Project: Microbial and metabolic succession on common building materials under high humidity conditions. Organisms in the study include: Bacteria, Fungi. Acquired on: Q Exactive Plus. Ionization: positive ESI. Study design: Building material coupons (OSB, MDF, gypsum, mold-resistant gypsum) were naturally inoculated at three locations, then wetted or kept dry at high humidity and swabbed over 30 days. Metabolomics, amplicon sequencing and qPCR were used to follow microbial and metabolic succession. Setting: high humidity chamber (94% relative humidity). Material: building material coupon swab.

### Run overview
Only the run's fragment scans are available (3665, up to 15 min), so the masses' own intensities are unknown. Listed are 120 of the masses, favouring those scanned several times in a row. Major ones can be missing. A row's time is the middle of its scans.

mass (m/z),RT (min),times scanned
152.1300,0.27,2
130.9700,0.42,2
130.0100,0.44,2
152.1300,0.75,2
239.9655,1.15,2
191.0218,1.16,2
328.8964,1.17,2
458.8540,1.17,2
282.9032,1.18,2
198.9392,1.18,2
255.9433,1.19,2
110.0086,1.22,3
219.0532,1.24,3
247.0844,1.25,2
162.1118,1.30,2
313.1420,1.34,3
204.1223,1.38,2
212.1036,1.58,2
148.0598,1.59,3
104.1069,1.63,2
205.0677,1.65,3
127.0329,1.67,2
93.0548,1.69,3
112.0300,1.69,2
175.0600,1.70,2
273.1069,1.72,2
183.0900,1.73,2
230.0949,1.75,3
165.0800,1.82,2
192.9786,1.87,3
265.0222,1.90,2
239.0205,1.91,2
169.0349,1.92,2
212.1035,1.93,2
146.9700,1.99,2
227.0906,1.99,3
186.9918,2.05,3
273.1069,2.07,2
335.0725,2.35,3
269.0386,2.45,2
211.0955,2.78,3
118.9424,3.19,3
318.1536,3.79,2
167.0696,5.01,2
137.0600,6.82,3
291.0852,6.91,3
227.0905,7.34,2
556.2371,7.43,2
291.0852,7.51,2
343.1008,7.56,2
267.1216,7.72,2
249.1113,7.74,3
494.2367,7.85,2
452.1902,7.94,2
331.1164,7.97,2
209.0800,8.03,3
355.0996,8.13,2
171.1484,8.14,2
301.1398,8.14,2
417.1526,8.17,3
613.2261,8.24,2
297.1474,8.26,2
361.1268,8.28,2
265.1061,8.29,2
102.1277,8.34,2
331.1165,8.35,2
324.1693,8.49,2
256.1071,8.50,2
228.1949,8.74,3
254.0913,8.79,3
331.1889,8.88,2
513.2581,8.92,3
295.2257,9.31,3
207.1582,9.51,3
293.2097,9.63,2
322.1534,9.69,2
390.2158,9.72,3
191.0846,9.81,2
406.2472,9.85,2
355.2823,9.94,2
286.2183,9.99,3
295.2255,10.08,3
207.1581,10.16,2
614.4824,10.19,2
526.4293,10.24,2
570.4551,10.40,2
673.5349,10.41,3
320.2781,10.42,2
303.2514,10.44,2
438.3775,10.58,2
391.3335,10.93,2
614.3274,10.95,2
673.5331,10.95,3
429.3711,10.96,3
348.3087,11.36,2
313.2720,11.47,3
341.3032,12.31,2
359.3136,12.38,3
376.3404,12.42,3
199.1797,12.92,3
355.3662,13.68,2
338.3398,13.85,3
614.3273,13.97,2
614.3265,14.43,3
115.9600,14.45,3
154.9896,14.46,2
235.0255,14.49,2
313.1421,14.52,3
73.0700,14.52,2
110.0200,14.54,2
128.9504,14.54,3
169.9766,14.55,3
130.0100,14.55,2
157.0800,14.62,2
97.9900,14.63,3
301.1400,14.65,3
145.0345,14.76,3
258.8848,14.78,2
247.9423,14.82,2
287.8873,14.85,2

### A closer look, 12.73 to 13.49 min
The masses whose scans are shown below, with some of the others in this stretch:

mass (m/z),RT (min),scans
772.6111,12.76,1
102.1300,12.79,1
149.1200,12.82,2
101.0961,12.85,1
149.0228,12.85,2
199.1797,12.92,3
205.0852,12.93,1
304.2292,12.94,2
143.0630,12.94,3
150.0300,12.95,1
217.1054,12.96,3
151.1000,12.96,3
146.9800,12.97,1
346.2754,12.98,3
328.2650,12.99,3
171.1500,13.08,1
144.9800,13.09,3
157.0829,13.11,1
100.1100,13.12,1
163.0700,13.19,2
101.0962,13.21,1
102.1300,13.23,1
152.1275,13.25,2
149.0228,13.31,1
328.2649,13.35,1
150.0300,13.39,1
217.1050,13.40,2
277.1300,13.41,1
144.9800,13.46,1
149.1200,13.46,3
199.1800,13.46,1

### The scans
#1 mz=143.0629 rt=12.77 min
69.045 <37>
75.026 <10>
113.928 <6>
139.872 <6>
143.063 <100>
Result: Likely formula C6H10N2S ([M+H]+, ion C6H11N2S+). Confidence 0.85.
Peak assignments:
- m/z 69.045 C3H5N2+
- m/z 75.026 C3H7S+
- m/z 143.063 precursor
Ranked candidates for C6H10N2S [M+H]+:
- 3-imidazol-1-ylpropane-1-thiol, SCCCn1ccnc1: 0.48
- 1-imidazol-1-ylpropane-2-thiol, CC(S)Cn1ccnc1: 0.03
- none of these: 0.49

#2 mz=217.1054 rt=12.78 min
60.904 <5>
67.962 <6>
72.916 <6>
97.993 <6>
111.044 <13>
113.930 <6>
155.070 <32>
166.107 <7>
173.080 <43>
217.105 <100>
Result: Low-mass fragments fit 155.070 C8H11O3+, 111.044 C6H7O2+. Candidate ion formulas, none certain: C10H17O5+, score 0.26.

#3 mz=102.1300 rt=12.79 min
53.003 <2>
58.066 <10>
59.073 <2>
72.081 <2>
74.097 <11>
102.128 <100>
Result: Likely formula C6H15N ([M+H]+, ion C6H16N+). Confidence 0.89.
Peak assignments:
- m/z 58.066 C3H8N+
- m/z 72.081 C4H10N+
- m/z 74.097 C4H12N+
- m/z 102.128 precursor
Ranked candidates for C6H15N [M+H]+:
- Triethylamine, CCN(CC)CC: 0.32
- hexylamine, CCCCCCN: 0.23
- methanidyl(pentan-2-yl)azanium, [CH2-][NH2+]C(C)CCC: 0.06
- N,N-dimethylbutylamine, CCCCN(C)C: 0.03
- none of these: 0.36

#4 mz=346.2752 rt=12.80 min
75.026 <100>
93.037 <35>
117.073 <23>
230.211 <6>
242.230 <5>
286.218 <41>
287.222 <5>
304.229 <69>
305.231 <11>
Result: Precursor loses C3H6 to 304.229. Candidate ion formulas, none certain: C19H40NO2S+, score 0.11.

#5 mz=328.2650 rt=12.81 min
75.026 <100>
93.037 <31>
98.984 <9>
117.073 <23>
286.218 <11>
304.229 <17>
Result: Precursor loses C3H6 to 286.218. Candidate ion formulas, none certain: C19H38NOS+, score 0.15.

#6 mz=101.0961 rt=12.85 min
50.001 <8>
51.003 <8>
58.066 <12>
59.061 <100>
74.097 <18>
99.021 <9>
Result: Low-mass fragments fit 59.061 C2H7N2+, 58.066 C3H8N+.

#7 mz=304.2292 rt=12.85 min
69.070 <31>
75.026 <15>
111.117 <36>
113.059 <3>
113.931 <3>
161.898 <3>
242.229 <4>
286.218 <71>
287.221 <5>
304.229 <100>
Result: Precursor loses H2O to 286.218. Low-mass fragments fit 111.117 C8H15+, 69.070 C5H9+. Candidate ion formulas, none certain: C16H34NO2S+, score 0.47.

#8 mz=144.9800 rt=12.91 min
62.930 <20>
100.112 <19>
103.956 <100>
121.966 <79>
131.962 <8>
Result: Reads as inorganic or metal-containing ion. Confidence 0.80.

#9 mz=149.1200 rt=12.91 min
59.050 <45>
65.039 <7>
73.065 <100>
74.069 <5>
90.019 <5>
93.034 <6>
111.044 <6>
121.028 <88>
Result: Unassigned.

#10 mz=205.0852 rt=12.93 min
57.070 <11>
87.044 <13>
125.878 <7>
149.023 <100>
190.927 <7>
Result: The ion is C12H13O3+. Confidence 1.00.
Peak assignments:
- m/z 57.070 C4H9+
- m/z 87.044 C4H7O2+
- m/z 149.023 C8H5O3+

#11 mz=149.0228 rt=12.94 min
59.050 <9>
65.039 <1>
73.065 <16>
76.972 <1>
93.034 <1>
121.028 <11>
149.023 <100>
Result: The ion is C8H5O3+.

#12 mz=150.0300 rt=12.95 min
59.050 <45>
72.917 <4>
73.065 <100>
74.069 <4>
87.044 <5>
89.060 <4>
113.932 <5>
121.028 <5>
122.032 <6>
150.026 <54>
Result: Low-mass fragments fit 73.065 C4H9O+.

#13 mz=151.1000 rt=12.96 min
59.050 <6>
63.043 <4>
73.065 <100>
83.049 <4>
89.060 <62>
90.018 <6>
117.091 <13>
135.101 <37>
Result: Unknown.

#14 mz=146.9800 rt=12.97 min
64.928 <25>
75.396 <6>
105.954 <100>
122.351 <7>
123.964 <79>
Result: Reads as inorganic or metal-containing ion. Confidence 0.80.

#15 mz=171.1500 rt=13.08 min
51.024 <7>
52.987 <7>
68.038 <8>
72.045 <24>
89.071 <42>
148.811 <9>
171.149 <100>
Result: Likely formula C9H18N2O ([M+H]+, ion C9H19N2O+). Confidence 0.85.
Peak assignments:
- m/z 51.024 C4H3+
- m/z 72.045 C3H6NO+
- m/z 89.071 C3H9N2O+
- m/z 171.149 precursor

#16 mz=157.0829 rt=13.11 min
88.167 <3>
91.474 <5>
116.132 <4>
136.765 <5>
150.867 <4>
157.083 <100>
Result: The ion is C6H14NaO3+. This ion alone may not settle the call.

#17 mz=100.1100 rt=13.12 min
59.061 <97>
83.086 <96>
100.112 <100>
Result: Ion formula probably C6H14N+.

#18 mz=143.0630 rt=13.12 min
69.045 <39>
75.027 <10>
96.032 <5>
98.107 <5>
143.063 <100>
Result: Likely formula C6H10N2S ([M+H]+, ion C6H11N2S+). Confidence 0.82.
Peak assignments:
- m/z 69.045 C3H5N2+
- m/z 75.027 C3H7S+
- m/z 143.063 precursor
Ranked candidates for C6H10N2S [M+H]+:
- 3-imidazol-1-ylpropane-1-thiol, SCCCn1ccnc1: 0.22
- none of these: 0.78

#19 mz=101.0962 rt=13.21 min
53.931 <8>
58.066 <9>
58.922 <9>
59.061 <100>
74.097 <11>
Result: Low-mass fragments fit 59.061 C2H7N2+, 58.066 C3H8N+.

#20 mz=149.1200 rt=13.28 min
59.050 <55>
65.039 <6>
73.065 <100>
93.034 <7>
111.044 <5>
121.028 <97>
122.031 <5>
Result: No confident match or formula.

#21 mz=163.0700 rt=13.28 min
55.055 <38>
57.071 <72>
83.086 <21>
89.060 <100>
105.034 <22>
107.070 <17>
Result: Low-mass fragments fit 107.070 C4H11O3+, 89.060 C4H9O2+. Candidate ion formulas, none certain: C5H11N2O4+, score 0.43.

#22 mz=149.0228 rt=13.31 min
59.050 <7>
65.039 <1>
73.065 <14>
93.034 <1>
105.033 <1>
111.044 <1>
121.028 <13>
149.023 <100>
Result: The ion is C8H5O3+.

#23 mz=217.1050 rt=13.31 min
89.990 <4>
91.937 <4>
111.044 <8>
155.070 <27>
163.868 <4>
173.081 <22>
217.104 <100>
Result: Candidate ion formulas, none certain: C10H17O5+, score 0.25.

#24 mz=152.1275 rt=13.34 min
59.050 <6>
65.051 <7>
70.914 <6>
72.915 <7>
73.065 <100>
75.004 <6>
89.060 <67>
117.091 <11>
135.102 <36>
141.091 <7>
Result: [M+NH4]+ of C6H14O3, probably 2-(2-Ethoxyethoxy)ethanol, CCOCCOCCO. Confidence 0.80. Likely class: Organooxygen compounds.
Peak assignments:
- m/z 59.050 C3H7O+
- m/z 73.065 C4H9O+
- m/z 89.060 C4H9O2+
- m/z 117.091 C6H13O2+
- m/z 135.102 C6H15O3+
Ranked candidates for C6H14O3 [M+NH4]+:
- 2-(2-Ethoxyethoxy)ethanol, CCOCCOCCO: 0.80
- none of these: 0.20

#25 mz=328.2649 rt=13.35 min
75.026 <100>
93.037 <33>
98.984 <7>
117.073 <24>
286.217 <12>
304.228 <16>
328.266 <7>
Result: Precursor loses C3H6 to 286.217. Candidate ion formulas, none certain: C19H38NOS+, score 0.09.

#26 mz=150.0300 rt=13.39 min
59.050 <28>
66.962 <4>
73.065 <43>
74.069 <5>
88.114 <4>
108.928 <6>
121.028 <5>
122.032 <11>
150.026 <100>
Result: Low-mass fragments fit 73.065 C4H9O+, 59.050 C3H7O+.

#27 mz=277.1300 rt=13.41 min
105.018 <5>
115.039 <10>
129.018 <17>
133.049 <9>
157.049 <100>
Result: Low-mass fragments fit 115.039 C5H7O3+, 105.018 C3H5O4+.

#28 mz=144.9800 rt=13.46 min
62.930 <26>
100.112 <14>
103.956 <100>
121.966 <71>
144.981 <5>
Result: Reads as inorganic or metal-containing ion. Confidence 0.80.

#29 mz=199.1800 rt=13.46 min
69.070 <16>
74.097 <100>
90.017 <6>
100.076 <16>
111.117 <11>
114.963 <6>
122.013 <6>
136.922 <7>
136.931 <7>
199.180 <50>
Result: Likely formula C11H22N2O ([M+H]+, ion C11H23N2O+). Confidence 0.88.
Peak assignments:
- m/z 69.070 C5H9+
- m/z 74.097 C4H12N+
- m/z 100.076 C5H10NO+
- m/z 111.117 C8H15+
- m/z 199.180 precursor
Ranked candidates for C11H22N2O [M+H]+:
- 3-cyclohexyl-1,1-diethylurea, CCN(CC)C(=O)NC1CCCCC1: 0.21
- none of these: 0.79

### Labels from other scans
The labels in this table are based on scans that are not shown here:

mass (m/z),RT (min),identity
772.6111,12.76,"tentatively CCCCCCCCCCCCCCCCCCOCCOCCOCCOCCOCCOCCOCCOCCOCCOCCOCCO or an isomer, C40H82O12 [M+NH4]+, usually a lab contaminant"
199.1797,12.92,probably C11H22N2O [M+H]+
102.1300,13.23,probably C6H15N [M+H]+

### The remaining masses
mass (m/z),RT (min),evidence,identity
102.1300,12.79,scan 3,probably C6H15N [M+H]+
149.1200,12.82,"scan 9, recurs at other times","no label (perhaps background, or a peak's tail)"
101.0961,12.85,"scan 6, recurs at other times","no label (perhaps background, or a peak's tail)"
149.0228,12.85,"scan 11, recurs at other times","probably C8H5O3+ (perhaps background, or a peak's tail)"
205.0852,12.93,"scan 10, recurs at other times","C12H13O3+ (perhaps background, or a peak's tail)"
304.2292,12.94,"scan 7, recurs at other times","no label (perhaps background, or a peak's tail)"
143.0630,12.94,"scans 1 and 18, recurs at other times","probably C6H10N2S [M+H]+ (perhaps background, or a peak's tail)"
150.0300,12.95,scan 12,no label
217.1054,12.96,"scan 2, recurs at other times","no label (perhaps background, or a peak's tail)"
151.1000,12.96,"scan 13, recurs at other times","no label (perhaps background, or a peak's tail)"
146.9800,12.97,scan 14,probably an inorganic or metal-containing ion
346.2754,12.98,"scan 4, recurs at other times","no label (perhaps background, or a peak's tail)"
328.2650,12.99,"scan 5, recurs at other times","no label (perhaps background, or a peak's tail)"
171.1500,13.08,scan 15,probably C9H18N2O [M+H]+
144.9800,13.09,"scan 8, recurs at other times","probably an inorganic or metal-containing ion (perhaps background, or a peak's tail)"
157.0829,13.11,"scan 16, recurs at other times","probably C6H14NaO3+ (perhaps background, or a peak's tail)"
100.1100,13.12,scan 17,tentatively C6H14N+
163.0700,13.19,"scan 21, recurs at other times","no label (perhaps background, or a peak's tail)"
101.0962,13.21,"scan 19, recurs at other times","no label (perhaps background, or a peak's tail)"
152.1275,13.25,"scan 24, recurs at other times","likely 2-(2-Ethoxyethoxy)ethanol, C6H14O3 [M+NH4]+, usually a lab contaminant (perhaps background, or a peak's tail)"
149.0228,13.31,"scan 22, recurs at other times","probably C8H5O3+ (perhaps background, or a peak's tail)"
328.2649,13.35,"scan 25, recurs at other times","no label (perhaps background, or a peak's tail)"
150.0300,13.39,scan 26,no label
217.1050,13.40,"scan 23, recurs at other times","no label (perhaps background, or a peak's tail)"
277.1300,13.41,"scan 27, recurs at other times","no label (perhaps background, or a peak's tail)"
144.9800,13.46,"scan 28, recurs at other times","probably an inorganic or metal-containing ion (perhaps background, or a peak's tail)"
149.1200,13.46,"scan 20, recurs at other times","no label (perhaps background, or a peak's tail)"
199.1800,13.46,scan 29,probably C11H22N2O [M+H]+